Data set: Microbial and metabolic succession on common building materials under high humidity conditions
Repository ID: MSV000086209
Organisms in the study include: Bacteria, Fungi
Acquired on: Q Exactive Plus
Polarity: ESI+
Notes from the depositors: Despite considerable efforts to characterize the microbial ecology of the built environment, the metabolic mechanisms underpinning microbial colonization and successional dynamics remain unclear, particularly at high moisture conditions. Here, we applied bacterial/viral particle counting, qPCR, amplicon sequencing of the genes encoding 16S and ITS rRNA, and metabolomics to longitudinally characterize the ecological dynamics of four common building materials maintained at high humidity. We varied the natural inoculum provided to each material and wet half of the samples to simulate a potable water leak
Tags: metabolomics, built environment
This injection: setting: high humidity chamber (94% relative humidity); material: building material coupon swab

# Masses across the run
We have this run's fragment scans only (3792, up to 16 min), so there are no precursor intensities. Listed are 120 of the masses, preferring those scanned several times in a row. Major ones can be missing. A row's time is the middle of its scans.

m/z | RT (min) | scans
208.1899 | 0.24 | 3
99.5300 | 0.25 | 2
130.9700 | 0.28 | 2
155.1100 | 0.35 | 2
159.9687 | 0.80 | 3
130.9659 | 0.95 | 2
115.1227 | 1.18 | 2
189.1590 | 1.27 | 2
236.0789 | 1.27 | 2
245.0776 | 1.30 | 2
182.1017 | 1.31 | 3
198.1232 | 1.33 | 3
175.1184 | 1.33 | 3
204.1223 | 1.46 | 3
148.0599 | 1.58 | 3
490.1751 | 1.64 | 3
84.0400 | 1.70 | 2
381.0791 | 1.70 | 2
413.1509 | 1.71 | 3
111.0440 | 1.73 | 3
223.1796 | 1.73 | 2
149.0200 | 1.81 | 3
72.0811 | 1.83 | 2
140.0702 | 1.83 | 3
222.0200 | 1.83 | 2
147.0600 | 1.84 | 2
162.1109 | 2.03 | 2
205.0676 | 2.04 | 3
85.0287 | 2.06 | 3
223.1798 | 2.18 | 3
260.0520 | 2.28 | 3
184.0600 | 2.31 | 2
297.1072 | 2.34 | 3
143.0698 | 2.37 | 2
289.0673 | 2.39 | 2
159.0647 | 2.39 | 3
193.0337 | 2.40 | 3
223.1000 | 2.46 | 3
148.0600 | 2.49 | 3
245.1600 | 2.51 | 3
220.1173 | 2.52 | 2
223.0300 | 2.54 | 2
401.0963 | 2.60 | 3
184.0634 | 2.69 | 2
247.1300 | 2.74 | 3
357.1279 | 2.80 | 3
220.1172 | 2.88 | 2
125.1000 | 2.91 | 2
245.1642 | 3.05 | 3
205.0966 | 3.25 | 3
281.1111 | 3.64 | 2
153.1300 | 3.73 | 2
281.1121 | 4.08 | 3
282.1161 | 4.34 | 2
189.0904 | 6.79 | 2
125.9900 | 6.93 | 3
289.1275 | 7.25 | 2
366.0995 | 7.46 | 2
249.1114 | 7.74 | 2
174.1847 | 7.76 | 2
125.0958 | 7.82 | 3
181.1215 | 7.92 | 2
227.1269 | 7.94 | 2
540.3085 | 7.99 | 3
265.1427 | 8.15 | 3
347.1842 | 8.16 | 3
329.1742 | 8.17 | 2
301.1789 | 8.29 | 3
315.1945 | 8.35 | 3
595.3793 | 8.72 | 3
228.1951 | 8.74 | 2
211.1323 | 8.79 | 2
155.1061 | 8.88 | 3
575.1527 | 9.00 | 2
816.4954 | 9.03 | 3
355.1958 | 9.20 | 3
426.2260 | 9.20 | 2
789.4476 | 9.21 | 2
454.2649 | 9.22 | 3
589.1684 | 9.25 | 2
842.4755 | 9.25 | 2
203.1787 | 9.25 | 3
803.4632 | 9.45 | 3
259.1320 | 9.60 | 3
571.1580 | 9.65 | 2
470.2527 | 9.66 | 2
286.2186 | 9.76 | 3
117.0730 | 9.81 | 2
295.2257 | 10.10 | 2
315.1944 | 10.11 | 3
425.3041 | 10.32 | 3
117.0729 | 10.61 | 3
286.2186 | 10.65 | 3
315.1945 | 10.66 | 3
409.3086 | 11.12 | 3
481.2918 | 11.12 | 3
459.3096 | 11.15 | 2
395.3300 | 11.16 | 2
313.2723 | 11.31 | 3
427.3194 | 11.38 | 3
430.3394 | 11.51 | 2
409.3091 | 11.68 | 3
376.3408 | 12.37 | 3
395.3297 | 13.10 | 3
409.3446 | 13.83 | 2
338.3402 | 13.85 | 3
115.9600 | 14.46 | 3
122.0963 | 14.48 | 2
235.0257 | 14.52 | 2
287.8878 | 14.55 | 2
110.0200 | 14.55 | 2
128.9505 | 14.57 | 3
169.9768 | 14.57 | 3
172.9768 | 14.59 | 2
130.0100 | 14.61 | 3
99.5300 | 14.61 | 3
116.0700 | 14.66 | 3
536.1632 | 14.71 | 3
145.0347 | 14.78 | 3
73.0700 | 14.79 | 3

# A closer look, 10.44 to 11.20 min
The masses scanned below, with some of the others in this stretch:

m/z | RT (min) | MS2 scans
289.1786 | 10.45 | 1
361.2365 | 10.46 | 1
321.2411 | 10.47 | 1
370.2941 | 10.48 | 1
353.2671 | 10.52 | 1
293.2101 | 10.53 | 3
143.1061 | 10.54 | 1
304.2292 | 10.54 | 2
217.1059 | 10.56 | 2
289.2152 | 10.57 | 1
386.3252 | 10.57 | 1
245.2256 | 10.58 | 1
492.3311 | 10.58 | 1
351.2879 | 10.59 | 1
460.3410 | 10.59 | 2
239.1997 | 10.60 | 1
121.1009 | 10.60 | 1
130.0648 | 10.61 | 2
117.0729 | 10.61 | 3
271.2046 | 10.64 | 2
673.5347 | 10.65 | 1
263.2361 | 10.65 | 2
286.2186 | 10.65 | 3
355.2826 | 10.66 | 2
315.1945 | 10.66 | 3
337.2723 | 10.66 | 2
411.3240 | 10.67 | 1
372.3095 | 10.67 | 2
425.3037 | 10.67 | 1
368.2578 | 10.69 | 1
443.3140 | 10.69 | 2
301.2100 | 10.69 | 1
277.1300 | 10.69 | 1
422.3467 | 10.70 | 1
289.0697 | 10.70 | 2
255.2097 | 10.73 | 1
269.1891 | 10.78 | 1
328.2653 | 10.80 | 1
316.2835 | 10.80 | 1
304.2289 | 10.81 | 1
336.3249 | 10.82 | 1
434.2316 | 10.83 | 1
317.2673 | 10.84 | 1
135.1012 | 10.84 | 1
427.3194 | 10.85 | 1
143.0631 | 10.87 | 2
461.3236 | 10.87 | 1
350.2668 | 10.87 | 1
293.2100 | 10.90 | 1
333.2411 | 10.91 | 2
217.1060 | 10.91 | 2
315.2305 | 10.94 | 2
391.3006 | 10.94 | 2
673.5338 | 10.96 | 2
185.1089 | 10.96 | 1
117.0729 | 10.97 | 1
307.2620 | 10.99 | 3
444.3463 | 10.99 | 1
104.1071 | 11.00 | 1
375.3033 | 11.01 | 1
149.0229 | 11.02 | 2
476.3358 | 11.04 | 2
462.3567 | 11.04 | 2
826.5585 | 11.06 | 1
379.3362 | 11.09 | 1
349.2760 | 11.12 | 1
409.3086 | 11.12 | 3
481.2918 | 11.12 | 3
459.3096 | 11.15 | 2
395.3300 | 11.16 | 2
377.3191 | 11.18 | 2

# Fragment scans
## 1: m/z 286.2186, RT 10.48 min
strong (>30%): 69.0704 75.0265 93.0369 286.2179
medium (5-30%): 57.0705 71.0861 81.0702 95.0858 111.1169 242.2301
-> Formula candidates: C16H32NOS+, score 0.82. If right, neutral C16H31NOS, [M+H]+. Assuming C16H32NOS+: peaks explained: 111.1169 C8H15+, 95.0858 C7H11+, 93.0369 C3H9OS+, 81.0702 C6H9+, 75.0265 C3H7S+, 71.0861 C5H11+, 69.0704 C5H9+, 57.0705 C4H9+.

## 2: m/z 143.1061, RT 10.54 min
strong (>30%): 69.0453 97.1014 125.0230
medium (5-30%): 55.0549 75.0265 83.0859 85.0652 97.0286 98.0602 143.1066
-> C8H15O2+; most likely C8H14O2 as [M+H]+. No structure assigned.

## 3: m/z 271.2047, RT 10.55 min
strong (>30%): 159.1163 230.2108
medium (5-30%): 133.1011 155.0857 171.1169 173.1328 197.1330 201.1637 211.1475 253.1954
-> The ion is C19H27O+. Class: Prenol lipids.
Peak formulas, by exact mass:
- 133.1011: C10H13+ (C9H14O lost)
- 155.0857: C12H11+ (C7H16O lost)
- 159.1163: C12H15+ (C7H12O lost)
- 171.1169: C13H15+ (C6H12O lost)
- 173.1328: C13H17+ (C6H10O lost)
- 197.1330: C15H17+ (C4H10O lost)
- 201.1637: C15H21+ (C4H6O lost)
- 211.1475: C16H19+ (C3H8O lost)
- 253.1954: C19H25+ (H2O lost)
Possible structures for C19H26O [M+H]+ (probability):
- CC(C)c1ccc2c(c1)C=CC1C(C)(O)CCCC21C (in silico) 7%
- C=C1CCCC2(C)c3ccc(C(C)C)cc3C(O)CC12 5%
- CC(C)c1ccc2c(c1)CCC1C3(CCCC21C)CO3 4%
- something else 84%

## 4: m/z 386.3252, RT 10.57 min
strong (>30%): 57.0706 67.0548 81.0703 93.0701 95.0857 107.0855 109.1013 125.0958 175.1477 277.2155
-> Formula candidates: C22H44NO4+, score 0.81. Assuming C22H44NO4+: fragments: 175.1477 C13H19+, 125.0958 C8H13O+, 109.1013 C8H13+, 107.0855 C8H11+, 95.0857 C7H11+, 93.0701 C7H9+, 81.0703 C6H9+, 67.0548 C5H7+, 57.0706 C4H9+.

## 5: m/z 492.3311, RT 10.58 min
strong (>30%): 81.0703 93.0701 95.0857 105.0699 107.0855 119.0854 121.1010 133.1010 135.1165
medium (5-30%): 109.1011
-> Ion formula probably C28H46NO6+. Another ion of the same compound would help confirm this.
Peak formulas, by exact mass:
- 81.0703: C6H9+
- 93.0701: C7H9+
- 95.0857: C7H11+
- 105.0699: C8H9+
- 107.0855: C8H11+
- 109.1011: C8H13+
- 119.0854: C9H11+
- 121.1010: C9H13+
- 133.1010: C10H13+
- 135.1165: C10H15+

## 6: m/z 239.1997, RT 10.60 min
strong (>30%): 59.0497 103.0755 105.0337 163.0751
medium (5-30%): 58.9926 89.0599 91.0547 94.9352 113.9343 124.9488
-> C15H27O2+; most likely C15H26O2 as [M+H]+. No structure assigned.

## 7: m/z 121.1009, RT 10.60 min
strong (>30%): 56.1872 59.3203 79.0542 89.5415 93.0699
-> The ion is C9H13+. Possibly formed in the source.
Peak formulas, by exact mass:
- 79.0542: C6H7+ (C3H6 lost)
- 93.0699: C7H9+ (C2H4 lost)

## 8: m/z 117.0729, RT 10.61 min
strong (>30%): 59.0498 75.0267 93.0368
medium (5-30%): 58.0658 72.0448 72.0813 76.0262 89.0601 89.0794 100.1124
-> Neutral losses: C3H6 to 75.0267.

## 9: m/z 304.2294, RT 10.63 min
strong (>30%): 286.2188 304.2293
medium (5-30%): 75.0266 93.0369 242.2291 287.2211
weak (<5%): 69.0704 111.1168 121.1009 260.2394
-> Formula candidates: C16H34NO2S+, score 0.49. Neutral losses: H2O to 286.2188. Fragments with one fitting formula: 111.1168 C8H15+, 69.0704 C5H9+.

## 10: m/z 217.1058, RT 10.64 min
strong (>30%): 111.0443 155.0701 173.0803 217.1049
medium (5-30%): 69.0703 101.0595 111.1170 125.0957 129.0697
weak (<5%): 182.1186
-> Formula candidates: C10H17O5+, score 0.69. If right, neutral C10H16O5, [M+H]+. Assuming C10H17O5+: assigned ions: 173.0803 C8H13O4+, 155.0701 C8H11O3+, 125.0957 C8H13O+, 111.1170 C8H15+, 111.0443 C6H7O2+, 101.0595 C5H9O2+, 69.0703 C5H9+.

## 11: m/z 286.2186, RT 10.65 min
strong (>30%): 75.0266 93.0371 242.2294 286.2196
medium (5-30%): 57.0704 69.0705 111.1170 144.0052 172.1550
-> Neutral losses: CO2 to 242.2294. Fragments with one fitting formula: 111.1170 C8H15+, 69.0705 C5H9+, 57.0704 C4H9+.

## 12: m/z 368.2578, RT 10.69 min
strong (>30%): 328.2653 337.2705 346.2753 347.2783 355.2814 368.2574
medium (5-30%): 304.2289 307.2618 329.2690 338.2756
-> Ion formula probably C24H34NO2+. This scan alone may not settle the call. Much of the strong signal is not assigned to this ion.

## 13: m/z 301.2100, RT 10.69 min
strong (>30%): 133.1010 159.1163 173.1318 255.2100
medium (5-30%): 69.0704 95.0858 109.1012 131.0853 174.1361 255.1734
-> Formula candidates: C15H29N2O4+, score 0.11. Fragments with one fitting formula: 95.0858 C7H11+, 69.0704 C5H9+.

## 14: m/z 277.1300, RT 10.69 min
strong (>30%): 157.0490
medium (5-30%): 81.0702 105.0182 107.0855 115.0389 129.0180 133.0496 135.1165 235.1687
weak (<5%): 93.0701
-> Fragments with one fitting formula: 135.1165 C10H15+, 133.0496 C5H9O4+, 115.0389 C5H7O3+, 107.0855 C8H11+, 105.0182 C3H5O4+, 81.0702 C6H9+.

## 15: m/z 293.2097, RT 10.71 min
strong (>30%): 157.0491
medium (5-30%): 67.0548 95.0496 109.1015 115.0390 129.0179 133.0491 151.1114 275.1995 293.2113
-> Ion formula probably C18H29O3+. This spectrum alone may not be enough to confirm it. Much of the strong signal is not assigned to this ion.

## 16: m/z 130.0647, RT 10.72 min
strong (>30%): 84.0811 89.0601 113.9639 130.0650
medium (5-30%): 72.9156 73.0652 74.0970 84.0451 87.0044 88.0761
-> Ion formula probably C9H8N+. Possibly formed in the source. Much of the strong signal is not assigned to this ion.

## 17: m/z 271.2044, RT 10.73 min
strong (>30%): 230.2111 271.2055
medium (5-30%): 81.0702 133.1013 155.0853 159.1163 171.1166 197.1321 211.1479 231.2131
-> The ion is C19H27O+.

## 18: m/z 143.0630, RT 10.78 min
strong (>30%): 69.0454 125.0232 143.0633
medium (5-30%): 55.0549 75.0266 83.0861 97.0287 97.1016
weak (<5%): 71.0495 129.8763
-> Ion formula probably C6H11N2S+. This scan alone may not settle the call.

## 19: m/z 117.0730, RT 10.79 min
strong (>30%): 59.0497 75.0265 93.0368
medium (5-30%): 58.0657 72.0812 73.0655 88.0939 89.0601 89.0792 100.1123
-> Neutral losses: C3H6 to 75.0265.

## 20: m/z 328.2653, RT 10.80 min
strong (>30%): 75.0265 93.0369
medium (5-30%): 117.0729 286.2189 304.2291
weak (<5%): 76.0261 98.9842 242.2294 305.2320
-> Formula candidates: C19H38NOS+, score 0.47. Neutral losses: C3H6 to 286.2189.

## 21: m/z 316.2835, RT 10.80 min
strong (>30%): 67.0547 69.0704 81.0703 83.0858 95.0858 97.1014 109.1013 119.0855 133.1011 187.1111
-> C18H38NO3+; most likely C18H34O3 as [M+NH4]+. No structure assigned.
Peak formulas, by exact mass:
- 67.0547: C5H7+
- 69.0704: C5H9+
- 81.0703: C6H9+
- 83.0858: C6H11+
- 95.0858: C7H11+
- 97.1014: C7H13+
- 109.1013: C8H13+
- 119.0855: C9H11+
- 133.1011: C10H13+

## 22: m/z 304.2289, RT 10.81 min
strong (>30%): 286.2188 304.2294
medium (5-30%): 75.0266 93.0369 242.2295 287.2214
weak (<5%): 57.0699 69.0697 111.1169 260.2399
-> Formula candidates: C16H34NO2S+, score 0.35. Neutral losses: H2O to 286.2188. Fragments with one fitting formula: 111.1169 C8H15+, 69.0697 C5H9+.

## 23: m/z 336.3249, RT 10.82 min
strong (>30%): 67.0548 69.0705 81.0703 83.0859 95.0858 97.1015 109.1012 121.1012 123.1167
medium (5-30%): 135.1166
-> C22H42NO+; most likely C22H41NO as [M+H]+. No structure assigned.
Peak formulas, by exact mass:
- 67.0548: C5H7+
- 69.0705: C5H9+
- 81.0703: C6H9+
- 83.0859: C6H11+
- 95.0858: C7H11+
- 97.1015: C7H13+
- 109.1012: C8H13+
- 121.1012: C9H13+
- 123.1167: C9H15+
- 135.1166: C10H15+

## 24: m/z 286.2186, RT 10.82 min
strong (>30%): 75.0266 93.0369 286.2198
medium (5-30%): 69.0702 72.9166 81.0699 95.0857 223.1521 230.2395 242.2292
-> Formula candidates: C16H32NOS+, score 0.73. If right, neutral C16H31NOS, [M+H]+. Assuming C16H32NOS+: fragments: 223.1521 C14H23S+, 95.0857 C7H11+, 93.0369 C3H9OS+, 81.0699 C6H9+, 75.0266 C3H7S+, 69.0702 C5H9+.

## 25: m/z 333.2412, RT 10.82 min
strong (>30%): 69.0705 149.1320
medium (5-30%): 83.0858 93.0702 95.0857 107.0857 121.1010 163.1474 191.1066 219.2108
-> C21H33O3+; most likely C21H32O3 as [M+H]+. No structure assigned. Class: Prenol lipids.
Peak formulas, by exact mass:
- 69.0705: C5H9+
- 83.0858: C6H11+
- 93.0702: C7H9+
- 95.0857: C7H11+
- 107.0857: C8H11+
- 121.1010: C9H13+
- 149.1320: C11H17+ (C10H16O3 lost)
- 163.1474: C12H19+ (C9H14O3 lost)
- 191.1066: C12H15O2+ (C9H18O lost)
- 219.2108: C16H27+ (C5H6O3 lost)
Possible structures for C21H32O3 [M+H]+ (probability):
- Demethylincisterol A3, CC(C)C(C)C=CC(C)C1CCC2C3=CC(=O)OC3(O)CCC21C 33%
- Camphosterol A, CC(C=CC(C)C1CCC2C3=CC(=O)OC3CCC21C)C(C)CO 12%
- Fusariumin C, CCC(C)C(C)C=CC(C)C1CCC2=C(C(=O)O)C(=O)CCC21C 5%
- Fusosteride A, CC(C)C(C)C=CC(C)C1CCC2=C(CC(=O)O)C(=O)CCC21C 5%
- something else 45%

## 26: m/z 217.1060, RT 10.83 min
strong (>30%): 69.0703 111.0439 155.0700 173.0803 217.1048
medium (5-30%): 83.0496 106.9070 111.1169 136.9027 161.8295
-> Formula candidates: C10H17O5+, score 0.86. If right, neutral C10H16O5, [M+H]+. Assuming C10H17O5+: assigned product ions: 173.0803 C8H13O4+, 155.0700 C8H11O3+, 111.1169 C8H15+, 111.0439 C6H7O2+, 83.0496 C5H7O+, 69.0703 C5H9+.

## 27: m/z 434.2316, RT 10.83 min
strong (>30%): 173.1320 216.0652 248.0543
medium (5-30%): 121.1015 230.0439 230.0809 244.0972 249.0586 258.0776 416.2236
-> C27H32NO4+; most likely C27H31NO4 as [M+H]+. No structure assigned.

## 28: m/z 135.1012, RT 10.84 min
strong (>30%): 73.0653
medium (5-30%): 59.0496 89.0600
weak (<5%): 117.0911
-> [M+H]+ of C6H14O3, probably 2-(2-Ethoxyethoxy)ethanol, CCOCCOCCO. Class: Organooxygen compounds.
Peak formulas, by exact mass:
- 59.0496: C3H7O+ (C3H8O2 lost)
- 73.0653: C4H9O+ (piece *CCOCC)
- 89.0600: C4H9O2+ (C2H6O lost)
Possible structures for C6H14O3 [M+H]+ (probability):
- 2-(2-Ethoxyethoxy)ethanol, CCOCCOCCO 80%
- something else 20%

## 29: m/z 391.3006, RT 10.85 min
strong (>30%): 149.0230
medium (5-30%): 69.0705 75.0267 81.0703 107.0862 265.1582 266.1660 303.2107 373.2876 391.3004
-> Fragments with one fitting formula: 81.0703 C6H9+, 69.0705 C5H9+.

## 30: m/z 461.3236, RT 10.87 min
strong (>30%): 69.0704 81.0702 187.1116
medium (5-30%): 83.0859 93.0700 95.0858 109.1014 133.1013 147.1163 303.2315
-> Ion formula probably C28H45O5+. This scan alone may not settle the call.
Peak formulas, by exact mass:
- 69.0704: C5H9+
- 81.0702: C6H9+
- 83.0859: C6H11+
- 93.0700: C7H9+
- 95.0858: C7H11+
- 109.1014: C8H13+
- 133.1013: C10H13+
- 147.1163: C11H15+
- 187.1116: C13H15O+
- 303.2315: C20H31O2+ (C8H14O3 lost)

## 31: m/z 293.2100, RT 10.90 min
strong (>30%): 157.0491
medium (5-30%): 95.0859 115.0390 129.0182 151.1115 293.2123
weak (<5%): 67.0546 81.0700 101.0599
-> Ion formula probably C18H29O3+. This spectrum alone may not be enough to confirm it. Much of the strong signal is not assigned to this ion.

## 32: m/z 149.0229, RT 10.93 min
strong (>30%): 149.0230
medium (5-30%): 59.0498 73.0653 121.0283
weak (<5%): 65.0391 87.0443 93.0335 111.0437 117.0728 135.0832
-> The ion is C8H5O3+.

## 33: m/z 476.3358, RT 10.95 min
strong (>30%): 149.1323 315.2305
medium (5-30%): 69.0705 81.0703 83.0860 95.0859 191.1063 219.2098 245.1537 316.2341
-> Ion formula probably C28H46NO5+. Class: Prenol lipids.
Peak formulas, by exact mass:
- 69.0705: C5H9+
- 81.0703: C6H9+
- 83.0860: C6H11+
- 95.0859: C7H11+
- 149.1323: C11H17+
- 191.1063: C12H15O2+
- 219.2098: C16H27+
- 245.1537: C16H21O2+
- 315.2305: C21H31O2+ (C7H15NO3 lost)

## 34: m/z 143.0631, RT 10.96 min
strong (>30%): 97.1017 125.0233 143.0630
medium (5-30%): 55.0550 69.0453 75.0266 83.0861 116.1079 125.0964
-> The ion is C6H11N2S+. This scan alone may not settle the call.

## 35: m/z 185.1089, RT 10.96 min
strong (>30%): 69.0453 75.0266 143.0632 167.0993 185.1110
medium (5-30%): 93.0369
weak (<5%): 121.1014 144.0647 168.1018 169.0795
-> Neutral losses: H2O to 167.0993, C3H6 to 143.0632.

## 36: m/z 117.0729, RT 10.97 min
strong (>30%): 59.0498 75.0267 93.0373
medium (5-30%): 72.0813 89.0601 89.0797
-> Neutral losses: C3H6 to 75.0267.

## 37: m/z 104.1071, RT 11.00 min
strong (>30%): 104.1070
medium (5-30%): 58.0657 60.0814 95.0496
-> Tentatively Choline, C[N+](C)(C)CCO (C5H14NO, [M]+). Class: Organonitrogen compounds.
Peak formulas, by exact mass:
- 58.0657: C3H8N+ (C2H6O lost)
- 60.0814: C3H10N+ (C2H4O lost)
- 104.1070: C5H14NO+ (precursor)
Possible structures for C5H14NO [M]+ (probability):
- Choline, C[N+](C)(C)CCO 50%
- something else 50%

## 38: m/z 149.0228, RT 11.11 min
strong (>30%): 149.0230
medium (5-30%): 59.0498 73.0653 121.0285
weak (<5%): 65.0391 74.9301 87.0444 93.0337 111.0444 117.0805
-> The ion is C8H5O3+.

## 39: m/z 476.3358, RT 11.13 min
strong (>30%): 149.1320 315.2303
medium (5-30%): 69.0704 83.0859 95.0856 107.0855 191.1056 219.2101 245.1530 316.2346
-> Ion formula probably C28H46NO5+. Class: Prenol lipids.
Peak formulas, by exact mass:
- 69.0704: C5H9+
- 83.0859: C6H11+
- 95.0856: C7H11+
- 107.0855: C8H11+
- 149.1320: C11H17+
- 191.1056: C12H15O2+
- 219.2101: C16H27+
- 245.1530: C16H21O2+

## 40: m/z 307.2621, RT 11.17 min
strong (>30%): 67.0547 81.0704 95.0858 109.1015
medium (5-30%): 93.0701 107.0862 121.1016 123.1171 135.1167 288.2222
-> C20H35O2+; most likely C20H34O2 as [M+H]+. No structure assigned. Class: Fatty Acyls.
Peak formulas, by exact mass:
- 67.0547: C5H7+
- 81.0704: C6H9+
- 93.0701: C7H9+
- 95.0858: C7H11+
- 107.0862: C8H11+
- 109.1015: C8H13+ (C12H22O2 lost)
- 121.1016: C9H13+ (C11H22O2 lost)
- 123.1171: C9H15+ (C11H20O2 lost)
- 135.1167: C10H15+ (C10H20O2 lost)

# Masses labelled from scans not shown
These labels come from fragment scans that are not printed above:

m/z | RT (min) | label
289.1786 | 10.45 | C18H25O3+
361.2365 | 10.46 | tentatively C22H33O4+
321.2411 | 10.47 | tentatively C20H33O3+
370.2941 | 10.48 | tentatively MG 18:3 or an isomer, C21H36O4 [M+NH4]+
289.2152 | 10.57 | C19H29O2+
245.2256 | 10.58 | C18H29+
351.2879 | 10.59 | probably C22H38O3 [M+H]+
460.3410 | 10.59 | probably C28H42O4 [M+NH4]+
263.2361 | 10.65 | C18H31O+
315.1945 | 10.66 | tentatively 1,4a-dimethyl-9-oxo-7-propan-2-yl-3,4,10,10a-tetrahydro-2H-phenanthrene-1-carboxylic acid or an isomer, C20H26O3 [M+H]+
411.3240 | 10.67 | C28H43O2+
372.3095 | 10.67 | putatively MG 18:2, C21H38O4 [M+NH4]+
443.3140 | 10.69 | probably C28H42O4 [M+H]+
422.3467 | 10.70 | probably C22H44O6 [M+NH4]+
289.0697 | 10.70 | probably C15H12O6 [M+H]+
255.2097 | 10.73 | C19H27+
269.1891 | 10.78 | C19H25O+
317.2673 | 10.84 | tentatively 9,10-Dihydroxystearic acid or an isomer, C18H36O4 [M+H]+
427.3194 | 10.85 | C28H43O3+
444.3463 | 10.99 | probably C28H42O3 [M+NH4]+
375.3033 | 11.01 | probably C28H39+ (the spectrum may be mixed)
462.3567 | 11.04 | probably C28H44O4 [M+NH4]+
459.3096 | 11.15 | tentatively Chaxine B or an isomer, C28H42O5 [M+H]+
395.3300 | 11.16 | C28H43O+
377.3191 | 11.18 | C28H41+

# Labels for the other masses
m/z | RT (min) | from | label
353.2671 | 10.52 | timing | probably [M+H]+ of the molecule that gives 370.2941 (tentatively MG 18:3 or an isomer)
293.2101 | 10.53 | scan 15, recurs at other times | tentatively C18H29O3+ (the spectrum may be mixed) (perhaps background, or a peak's tail)
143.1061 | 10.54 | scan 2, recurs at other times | probably C8H14O2 [M+H]+ (perhaps background, or a peak's tail)
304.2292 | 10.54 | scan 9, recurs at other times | unassigned (perhaps background, or a peak's tail)
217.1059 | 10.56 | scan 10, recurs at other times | unassigned (perhaps background, or a peak's tail)
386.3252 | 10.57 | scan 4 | unassigned
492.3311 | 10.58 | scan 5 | tentatively C28H46NO6+
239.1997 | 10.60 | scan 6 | probably C15H26O2 [M+H]+
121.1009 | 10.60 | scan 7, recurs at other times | C9H13+ (perhaps background, or a peak's tail)
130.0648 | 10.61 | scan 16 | tentatively C9H8N+ (the spectrum may be mixed)
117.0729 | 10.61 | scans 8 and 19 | unassigned
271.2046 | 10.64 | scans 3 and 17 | C19H27O+
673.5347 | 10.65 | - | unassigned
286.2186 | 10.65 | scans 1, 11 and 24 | unassigned
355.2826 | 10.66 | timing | probably [M+H]+ of the molecule that gives 372.3095 (putatively MG 18:2)
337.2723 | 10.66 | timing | probably [M+H-H2O]+ of the molecule that gives 372.3095 (putatively MG 18:2)
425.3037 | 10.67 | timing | probably [M+H-H2O]+ of the molecule that gives 443.3140 (C28H42O4)
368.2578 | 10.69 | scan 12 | tentatively C24H34NO2+ (the spectrum may be mixed)
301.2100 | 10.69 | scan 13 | unassigned
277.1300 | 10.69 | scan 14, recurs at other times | unassigned (perhaps background, or a peak's tail)
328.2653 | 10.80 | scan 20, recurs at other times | unassigned (perhaps background, or a peak's tail)
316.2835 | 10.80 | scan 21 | probably C18H34O3 [M+NH4]+
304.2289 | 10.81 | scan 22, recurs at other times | unassigned (perhaps background, or a peak's tail)
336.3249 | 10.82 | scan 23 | probably C22H41NO [M+H]+
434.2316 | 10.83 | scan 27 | probably C27H31NO4 [M+H]+
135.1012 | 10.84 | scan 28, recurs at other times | likely 2-(2-Ethoxyethoxy)ethanol, C6H14O3 [M+H]+, usually a lab contaminant (perhaps background, or a peak's tail)
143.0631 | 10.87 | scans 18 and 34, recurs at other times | tentatively C6H11N2S+ (perhaps background, or a peak's tail)
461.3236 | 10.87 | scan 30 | tentatively C28H45O5+
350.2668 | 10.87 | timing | probably [M+NH4]+ of the molecule that gives 333.2411 (C21H32O3)
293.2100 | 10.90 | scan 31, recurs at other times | tentatively C18H29O3+ (the spectrum may be mixed) (perhaps background, or a peak's tail)
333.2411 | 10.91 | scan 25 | probably C21H32O3 [M+H]+
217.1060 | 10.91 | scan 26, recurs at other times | unassigned (perhaps background, or a peak's tail)
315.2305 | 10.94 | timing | probably [M+H-H2O]+ of the molecule that gives 333.2411 (C21H32O3)
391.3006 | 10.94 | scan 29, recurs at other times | unassigned (perhaps background, or a peak's tail)
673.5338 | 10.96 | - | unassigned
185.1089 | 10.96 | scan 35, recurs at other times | unassigned (perhaps background, or a peak's tail)
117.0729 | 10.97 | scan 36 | unassigned
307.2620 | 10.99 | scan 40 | probably C20H34O2 [M+H]+
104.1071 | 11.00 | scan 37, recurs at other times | tentatively Choline, C5H14NO [M]+ (perhaps background, or a peak's tail)
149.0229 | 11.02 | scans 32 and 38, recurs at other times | probably C8H5O3+ (perhaps background, or a peak's tail)
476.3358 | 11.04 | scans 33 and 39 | tentatively C28H46NO5+
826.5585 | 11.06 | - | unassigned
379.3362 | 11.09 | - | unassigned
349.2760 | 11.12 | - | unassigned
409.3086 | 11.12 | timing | probably [M+H-2H2O]+ of the molecule that gives 462.3567 (C28H44O4)
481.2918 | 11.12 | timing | probably [M+Na]+ of the molecule that gives 459.3096 (tentatively Chaxine B or an isomer)

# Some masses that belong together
- At 10.48 min, 2 masses probably come from one molecule, tentatively MG 18:3 or an isomer (C21H36O4): 370.2941 [M+NH4]+ and 353.2671 [M+H]+.
- At 10.67 min, 3 masses probably come from one molecule, putatively MG 18:2 (C21H38O4): 372.3095 [M+NH4]+, 355.2826 [M+H]+ and 337.2723 [M+H-H2O]+.
- At 10.69 min, 2 masses probably come from one molecule, C28H42O4: 443.3140 [M+H]+ and 425.3037 [M+H-H2O]+.
- At 10.91 min, 3 masses probably come from one molecule, C21H32O3: 333.2411 [M+H]+, 350.2668 [M+NH4]+ and 315.2305 [M+H-H2O]+.
- At 11.04 min, 2 masses probably come from one molecule, C28H44O4: 462.3567 [M+NH4]+ and 409.3086 [M+H-2H2O]+.
- At 11.15 min, 2 masses probably come from one molecule, tentatively Chaxine B or an isomer (C28H42O5): 459.3096 [M+H]+ and 481.2918 [M+Na]+.